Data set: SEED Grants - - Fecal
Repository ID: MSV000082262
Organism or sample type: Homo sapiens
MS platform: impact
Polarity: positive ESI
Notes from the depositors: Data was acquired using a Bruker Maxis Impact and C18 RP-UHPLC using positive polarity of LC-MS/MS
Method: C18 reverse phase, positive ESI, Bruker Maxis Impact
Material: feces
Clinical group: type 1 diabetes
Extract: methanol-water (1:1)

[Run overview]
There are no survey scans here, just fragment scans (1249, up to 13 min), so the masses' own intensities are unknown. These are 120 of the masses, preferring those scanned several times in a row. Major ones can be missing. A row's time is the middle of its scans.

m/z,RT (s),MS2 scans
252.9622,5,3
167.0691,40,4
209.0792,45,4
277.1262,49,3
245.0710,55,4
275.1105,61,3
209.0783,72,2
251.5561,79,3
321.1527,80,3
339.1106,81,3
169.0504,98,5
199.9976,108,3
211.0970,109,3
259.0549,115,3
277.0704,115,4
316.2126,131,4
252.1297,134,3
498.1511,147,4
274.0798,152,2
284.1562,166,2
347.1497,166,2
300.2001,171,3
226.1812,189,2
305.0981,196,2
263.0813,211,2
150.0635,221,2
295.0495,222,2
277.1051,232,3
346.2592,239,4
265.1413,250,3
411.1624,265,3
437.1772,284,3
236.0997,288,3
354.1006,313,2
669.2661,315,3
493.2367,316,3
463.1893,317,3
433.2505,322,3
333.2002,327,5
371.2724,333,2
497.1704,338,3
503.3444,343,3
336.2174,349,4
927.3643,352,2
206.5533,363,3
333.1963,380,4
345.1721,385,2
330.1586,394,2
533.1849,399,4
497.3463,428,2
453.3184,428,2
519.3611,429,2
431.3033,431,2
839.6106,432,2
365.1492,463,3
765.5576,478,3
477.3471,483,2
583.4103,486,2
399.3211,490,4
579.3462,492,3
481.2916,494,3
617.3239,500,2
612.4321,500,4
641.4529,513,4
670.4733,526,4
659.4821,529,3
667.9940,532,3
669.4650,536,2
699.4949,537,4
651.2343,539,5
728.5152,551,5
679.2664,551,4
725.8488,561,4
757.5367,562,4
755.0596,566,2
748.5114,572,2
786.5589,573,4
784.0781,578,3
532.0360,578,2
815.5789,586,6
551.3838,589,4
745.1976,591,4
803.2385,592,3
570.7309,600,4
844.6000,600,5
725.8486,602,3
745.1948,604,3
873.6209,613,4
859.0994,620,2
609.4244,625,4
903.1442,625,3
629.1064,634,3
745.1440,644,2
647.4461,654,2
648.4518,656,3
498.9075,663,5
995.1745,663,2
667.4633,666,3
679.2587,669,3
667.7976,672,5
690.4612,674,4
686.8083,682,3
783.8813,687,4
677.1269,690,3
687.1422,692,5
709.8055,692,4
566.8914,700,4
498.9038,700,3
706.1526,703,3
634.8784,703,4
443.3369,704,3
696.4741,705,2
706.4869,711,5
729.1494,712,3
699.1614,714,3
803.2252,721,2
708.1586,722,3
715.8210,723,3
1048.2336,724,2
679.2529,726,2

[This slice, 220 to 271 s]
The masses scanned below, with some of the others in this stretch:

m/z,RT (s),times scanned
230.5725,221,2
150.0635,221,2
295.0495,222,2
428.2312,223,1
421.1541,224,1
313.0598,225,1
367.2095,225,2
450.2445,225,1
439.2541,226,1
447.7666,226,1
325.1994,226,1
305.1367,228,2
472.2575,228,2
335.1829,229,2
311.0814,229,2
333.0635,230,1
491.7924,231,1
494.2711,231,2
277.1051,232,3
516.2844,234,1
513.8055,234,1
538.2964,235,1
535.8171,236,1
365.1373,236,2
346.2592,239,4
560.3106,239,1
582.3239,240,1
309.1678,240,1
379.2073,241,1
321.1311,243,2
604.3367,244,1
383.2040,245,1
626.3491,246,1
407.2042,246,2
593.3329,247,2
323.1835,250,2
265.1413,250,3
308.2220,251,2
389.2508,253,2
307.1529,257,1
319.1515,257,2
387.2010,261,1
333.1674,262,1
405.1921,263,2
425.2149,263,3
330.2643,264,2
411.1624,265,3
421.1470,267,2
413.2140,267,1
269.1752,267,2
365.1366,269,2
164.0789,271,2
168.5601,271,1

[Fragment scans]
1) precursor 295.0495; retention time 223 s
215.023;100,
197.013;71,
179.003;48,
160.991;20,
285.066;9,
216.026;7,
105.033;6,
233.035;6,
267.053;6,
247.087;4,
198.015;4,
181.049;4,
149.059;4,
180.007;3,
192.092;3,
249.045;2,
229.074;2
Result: Likely metal adduct ion.

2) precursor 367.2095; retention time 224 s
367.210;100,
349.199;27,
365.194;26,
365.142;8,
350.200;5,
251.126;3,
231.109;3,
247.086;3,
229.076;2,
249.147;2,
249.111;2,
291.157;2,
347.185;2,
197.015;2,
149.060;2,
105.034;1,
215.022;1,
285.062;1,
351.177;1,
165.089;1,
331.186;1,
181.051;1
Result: Tentative composition C18H32NaO6+.

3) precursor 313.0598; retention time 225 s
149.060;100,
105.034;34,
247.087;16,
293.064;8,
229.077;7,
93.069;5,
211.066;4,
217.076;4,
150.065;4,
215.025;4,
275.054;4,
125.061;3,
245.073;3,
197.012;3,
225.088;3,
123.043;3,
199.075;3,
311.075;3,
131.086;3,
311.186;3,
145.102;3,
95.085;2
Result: Tentative formulas, best first: C13H14ClN2O5+ 0.13.

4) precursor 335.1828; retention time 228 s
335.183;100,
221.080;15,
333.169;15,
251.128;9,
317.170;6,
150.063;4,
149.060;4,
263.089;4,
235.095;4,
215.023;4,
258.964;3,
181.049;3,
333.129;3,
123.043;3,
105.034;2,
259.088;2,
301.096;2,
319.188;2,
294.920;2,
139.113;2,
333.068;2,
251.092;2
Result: Tentative composition C17H28NaO5+. This spectrum alone may not be enough to confirm it.
Fragment ions: m/z 105.034 C7H5O+ | m/z 139.113 C9H15O+ loss of C8H13NaO4 | m/z 149.060 C9H9O2+ | m/z 221.080 C10H14NaO4+ loss of C7H14O | m/z 235.095 C11H16NaO4+ loss of C6H12O | m/z 251.092 C11H16NaO5+ loss of C6H12 | m/z 263.089 C12H16NaO5+ loss of C5H12 | m/z 317.170 C17H26NaO4+ loss of H2O | m/z 335.183 precursor

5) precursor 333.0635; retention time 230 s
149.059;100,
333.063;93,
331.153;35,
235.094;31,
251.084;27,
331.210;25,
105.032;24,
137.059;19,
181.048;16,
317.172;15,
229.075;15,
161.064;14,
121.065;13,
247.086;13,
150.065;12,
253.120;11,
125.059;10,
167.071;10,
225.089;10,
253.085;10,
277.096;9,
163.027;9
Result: Likely inorganic or metal-containing ion. A better scan would help confirm this.

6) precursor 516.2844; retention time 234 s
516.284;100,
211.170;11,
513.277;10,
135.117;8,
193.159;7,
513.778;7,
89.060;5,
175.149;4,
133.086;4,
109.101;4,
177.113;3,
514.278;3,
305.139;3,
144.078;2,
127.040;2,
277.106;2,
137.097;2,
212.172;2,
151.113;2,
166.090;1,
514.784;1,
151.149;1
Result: By mass alone: 151.149 C11H19+, 89.060 C4H9O2+.

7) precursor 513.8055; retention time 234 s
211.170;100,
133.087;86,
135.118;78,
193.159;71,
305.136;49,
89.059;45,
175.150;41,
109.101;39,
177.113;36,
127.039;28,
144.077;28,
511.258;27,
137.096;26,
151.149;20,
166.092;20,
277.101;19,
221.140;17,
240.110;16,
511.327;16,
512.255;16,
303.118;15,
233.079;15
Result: By mass alone: 151.149 C11H19+, 135.118 C10H15+, 89.059 C4H9O2+.

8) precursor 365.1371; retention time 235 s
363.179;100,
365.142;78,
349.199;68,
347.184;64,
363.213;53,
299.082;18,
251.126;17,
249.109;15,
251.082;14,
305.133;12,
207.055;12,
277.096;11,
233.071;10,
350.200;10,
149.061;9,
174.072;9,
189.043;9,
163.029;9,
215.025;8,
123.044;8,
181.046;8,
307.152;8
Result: Composition C20H22NaO5+; not identified further. This ion alone may not settle the call.

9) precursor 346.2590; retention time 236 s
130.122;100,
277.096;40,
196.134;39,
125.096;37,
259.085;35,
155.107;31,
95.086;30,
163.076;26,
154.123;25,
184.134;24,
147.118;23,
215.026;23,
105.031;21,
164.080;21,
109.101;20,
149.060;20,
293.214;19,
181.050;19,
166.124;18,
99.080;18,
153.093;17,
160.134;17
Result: Likely formula C18H35NO5 ([M+H]+, ion C18H36NO5+). A better scan would help confirm this.
Fragment ions: m/z 95.086 C7H11+ | m/z 99.080 C6H11O+ | m/z 109.101 C8H13+ | m/z 125.096 C8H13O+ | m/z 130.122 C7H16NO+ | m/z 147.118 C11H15+ | m/z 149.060 C9H9O2+ | m/z 153.093 C9H13O2+ | m/z 154.123 C9H16NO+ loss of C9H20O4 | m/z 155.107 C9H15O2+ loss of C9H21NO3 | m/z 160.134 C8H18NO2+ loss of C10H18O3 | m/z 163.076 C10H11O2+ | m/z 166.124 C10H16NO+ | m/z 184.134 C10H18NO2+ loss of C8H18O3 | m/z 293.214 C18H29O3+ loss of 2 H2O + NH3

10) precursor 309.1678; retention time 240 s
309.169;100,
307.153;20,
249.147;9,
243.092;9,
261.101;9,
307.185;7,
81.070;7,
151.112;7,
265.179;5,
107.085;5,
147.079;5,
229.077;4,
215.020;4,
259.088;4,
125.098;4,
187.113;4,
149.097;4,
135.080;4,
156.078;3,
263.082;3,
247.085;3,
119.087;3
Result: Mass differences fit CO2 to 265.179, C2H4O2 to 249.147. By mass alone: 125.098 C8H13O+.

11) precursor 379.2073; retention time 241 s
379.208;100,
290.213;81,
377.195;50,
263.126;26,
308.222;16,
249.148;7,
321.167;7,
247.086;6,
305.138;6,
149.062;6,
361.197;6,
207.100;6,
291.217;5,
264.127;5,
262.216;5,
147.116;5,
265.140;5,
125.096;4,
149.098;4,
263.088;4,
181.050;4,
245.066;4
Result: Tentative formulas, best first: C16H31N2O8+ 0.48.

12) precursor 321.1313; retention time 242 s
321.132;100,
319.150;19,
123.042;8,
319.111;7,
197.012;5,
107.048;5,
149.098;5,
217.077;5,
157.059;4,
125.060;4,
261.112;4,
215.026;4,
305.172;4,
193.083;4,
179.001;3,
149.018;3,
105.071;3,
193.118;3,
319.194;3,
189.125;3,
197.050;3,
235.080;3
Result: Mass differences fit C2H4O2 to 261.112.

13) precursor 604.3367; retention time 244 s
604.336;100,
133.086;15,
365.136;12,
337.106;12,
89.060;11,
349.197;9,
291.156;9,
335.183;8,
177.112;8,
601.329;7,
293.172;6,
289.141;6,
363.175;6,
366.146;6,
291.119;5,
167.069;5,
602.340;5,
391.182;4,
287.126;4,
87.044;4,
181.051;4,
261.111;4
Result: By mass alone: 89.060 C4H9O2+, 87.044 C4H7O2+.

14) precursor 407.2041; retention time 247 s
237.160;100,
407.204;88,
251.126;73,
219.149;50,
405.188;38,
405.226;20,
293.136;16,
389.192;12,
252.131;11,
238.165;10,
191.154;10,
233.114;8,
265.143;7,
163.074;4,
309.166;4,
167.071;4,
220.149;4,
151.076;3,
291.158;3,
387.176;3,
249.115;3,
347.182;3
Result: Likely formula C20H32O7 ([M+Na]+, ion C20H32NaO7+). A better scan would help confirm this.
Fragment ions: m/z 167.071 C9H11O3+ | m/z 233.114 C12H18NaO3+ loss of C8H14O4 | m/z 309.166 C15H26NaO5+ loss of C5H6O2 | m/z 389.192 C20H30NaO6+ loss of H2O | m/z 407.204 precursor

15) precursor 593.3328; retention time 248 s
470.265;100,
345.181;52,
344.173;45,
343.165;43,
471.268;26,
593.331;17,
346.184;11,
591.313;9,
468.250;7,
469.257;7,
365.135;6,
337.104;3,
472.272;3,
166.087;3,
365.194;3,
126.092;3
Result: Likely formula C33H44N4O6 ([M+H]+, ion C33H45N4O6+). Class: Tetrapyrroles and derivatives. A better scan would help confirm this.
Fragment ions: m/z 365.135 C22H21O5+ | m/z 469.257 C28H37O6+ loss of C5H8N4 | m/z 593.331 precursor
Chance of each structure for C33H44N4O6 [M+H]+: CCC1=C(C)C(=O)NC1CC1=NC(=Cc2[nH]c(CC3NC(=O)C(CC)C3C)c(C)c2CCC(=O)O)C(CCC(=O)O)=C1C (in silico), p=10% | CCC=C(C)C(Cc1[nH]c(C=C2N=C(CC3NC(=O)C(C)=C3CC)C(C)=C2CCC(=O)O)c(CCC(=O)O)c1C)NC=O, p=3% | something else, p=87%

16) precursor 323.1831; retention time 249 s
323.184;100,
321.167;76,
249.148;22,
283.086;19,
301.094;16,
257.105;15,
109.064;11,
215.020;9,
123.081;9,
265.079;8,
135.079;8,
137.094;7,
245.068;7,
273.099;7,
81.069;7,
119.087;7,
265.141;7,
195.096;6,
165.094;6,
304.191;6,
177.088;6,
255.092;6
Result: Tentative composition C16H28NaO5+. A better scan would help confirm this.

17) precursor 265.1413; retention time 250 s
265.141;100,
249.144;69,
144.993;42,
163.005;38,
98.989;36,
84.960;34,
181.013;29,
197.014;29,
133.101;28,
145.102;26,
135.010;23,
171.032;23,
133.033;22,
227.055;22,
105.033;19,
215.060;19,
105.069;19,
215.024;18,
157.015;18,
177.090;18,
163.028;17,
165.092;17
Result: Tentative composition C15H21O4+. A better scan would help confirm this. Much of the strong signal is not assigned to this ion.

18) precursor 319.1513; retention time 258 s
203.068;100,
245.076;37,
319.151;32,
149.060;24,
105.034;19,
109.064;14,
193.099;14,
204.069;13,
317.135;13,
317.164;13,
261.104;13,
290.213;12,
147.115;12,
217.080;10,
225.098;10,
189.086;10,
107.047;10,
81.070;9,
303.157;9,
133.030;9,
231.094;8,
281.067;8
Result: Tentative composition C18H23O5+. A better scan would help confirm this. Much of the strong signal is not assigned to this ion.

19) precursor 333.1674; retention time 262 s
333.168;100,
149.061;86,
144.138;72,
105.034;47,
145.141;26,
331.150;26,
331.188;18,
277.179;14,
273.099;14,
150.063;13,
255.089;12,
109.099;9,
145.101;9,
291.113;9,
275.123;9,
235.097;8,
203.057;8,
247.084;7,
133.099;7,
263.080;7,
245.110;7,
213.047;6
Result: No annotation.

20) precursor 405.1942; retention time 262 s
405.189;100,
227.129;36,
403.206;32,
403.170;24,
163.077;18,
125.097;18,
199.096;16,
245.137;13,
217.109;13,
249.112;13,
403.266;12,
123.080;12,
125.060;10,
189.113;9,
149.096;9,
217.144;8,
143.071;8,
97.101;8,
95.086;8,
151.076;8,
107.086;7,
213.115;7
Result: By mass alone: 97.101 C7H13+.

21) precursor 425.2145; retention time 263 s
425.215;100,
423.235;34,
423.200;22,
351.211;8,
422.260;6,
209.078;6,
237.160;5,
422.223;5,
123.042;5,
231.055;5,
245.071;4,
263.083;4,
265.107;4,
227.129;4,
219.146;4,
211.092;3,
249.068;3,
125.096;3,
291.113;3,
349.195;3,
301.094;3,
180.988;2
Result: Mass differences fit C2H2O3 to 351.211.

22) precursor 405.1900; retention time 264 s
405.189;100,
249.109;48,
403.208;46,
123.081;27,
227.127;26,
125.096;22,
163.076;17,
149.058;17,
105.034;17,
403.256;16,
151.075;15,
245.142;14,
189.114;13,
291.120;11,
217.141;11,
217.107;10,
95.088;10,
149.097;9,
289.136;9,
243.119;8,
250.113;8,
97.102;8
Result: By mass alone: 97.102 C7H13+.

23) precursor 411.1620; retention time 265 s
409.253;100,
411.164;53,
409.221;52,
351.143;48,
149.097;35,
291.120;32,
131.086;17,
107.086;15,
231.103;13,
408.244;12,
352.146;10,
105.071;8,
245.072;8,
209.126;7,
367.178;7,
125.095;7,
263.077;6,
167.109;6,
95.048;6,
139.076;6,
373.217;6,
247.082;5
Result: Composition C18H28NaO9+; not identified further. A better scan would help confirm this.

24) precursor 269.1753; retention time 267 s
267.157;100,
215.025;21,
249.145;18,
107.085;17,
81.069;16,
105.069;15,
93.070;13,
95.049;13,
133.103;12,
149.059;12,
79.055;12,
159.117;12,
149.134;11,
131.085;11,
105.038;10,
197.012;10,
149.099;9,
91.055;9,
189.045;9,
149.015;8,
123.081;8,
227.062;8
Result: Tentative composition C15H25O4+. A better scan would help confirm this.

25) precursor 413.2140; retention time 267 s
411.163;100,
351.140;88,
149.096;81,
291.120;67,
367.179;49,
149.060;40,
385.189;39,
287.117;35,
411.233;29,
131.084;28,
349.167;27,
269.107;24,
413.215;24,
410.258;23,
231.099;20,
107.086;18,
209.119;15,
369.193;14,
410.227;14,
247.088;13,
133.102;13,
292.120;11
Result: Tentative composition C19H34NaO8+. This ion alone may not settle the call.

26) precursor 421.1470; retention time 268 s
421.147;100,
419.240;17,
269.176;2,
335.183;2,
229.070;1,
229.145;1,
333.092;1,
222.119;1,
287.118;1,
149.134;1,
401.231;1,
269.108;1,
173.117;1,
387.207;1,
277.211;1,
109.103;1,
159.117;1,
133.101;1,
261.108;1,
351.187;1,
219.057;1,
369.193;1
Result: Composition C19H26NaO9+; not identified further. This ion alone may not settle the call.

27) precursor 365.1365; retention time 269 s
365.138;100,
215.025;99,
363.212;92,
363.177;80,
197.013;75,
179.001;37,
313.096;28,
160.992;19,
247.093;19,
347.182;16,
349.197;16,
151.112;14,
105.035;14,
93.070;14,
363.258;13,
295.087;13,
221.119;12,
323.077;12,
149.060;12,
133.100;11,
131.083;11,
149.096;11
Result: Tentative composition C20H22NaO5+. This ion alone may not settle the call. Much of the strong signal is not assigned to this ion.

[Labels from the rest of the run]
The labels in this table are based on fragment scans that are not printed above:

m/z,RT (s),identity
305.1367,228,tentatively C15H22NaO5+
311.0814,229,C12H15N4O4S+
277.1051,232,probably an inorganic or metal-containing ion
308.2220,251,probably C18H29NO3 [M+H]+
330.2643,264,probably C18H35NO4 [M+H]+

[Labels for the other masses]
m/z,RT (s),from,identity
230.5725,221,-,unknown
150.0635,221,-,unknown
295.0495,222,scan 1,probably a metal adduct ion
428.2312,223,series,"likely a PEG-type polymer or detergent, in a series with steps of C2H4O"
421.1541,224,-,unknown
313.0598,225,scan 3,unknown
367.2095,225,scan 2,tentatively C18H32NaO6+
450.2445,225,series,"likely a PEG-type polymer or detergent, in a series with steps of C2H4O"
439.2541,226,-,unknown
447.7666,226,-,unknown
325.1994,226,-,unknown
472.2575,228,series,"likely a PEG-type polymer or detergent, in a series with steps of C2H4O"
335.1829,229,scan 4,tentatively C17H28NaO5+
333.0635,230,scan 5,probably an inorganic or metal-containing ion
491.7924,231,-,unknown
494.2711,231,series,"likely a PEG-type polymer or detergent, in a series with steps of C2H4O"
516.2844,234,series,"likely a PEG-type polymer or detergent, in a series with steps of C2H4O"
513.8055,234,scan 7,unknown
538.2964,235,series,"likely a PEG-type polymer or detergent, in a series with steps of C2H4O"
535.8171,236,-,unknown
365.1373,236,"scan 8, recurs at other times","probably C20H22NaO5+ (perhaps background, or a peak's tail)"
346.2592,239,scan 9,probably C18H35NO5 [M+H]+
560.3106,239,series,"likely a PEG-type polymer or detergent, in a series with steps of C2H4O"
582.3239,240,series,"likely a PEG-type polymer or detergent, in a series with steps of C2H4O"
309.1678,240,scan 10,unknown
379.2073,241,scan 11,unknown
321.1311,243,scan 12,unknown
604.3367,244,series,"likely a PEG-type polymer or detergent, in a series with steps of C2H4O"
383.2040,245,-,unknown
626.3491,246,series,"likely a PEG-type polymer or detergent, in a series with steps of C2H4O"
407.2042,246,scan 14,probably C20H32O7 [M+Na]+
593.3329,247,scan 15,probably C33H44N4O6 [M+H]+
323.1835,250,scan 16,tentatively C16H28NaO5+
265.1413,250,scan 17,tentatively C15H21O4+ (the spectrum may be mixed)
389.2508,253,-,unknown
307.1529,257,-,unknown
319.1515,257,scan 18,tentatively C18H23O5+ (the spectrum may be mixed)
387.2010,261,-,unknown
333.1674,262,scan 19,unknown
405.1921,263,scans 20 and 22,unknown
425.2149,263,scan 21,unknown
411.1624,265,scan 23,probably C18H28NaO9+
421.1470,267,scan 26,probably C19H26NaO9+
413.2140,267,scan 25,tentatively C19H34NaO8+
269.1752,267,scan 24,tentatively C15H25O4+
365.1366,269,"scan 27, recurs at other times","tentatively C20H22NaO5+ (the spectrum may be mixed) (perhaps background, or a peak's tail)"
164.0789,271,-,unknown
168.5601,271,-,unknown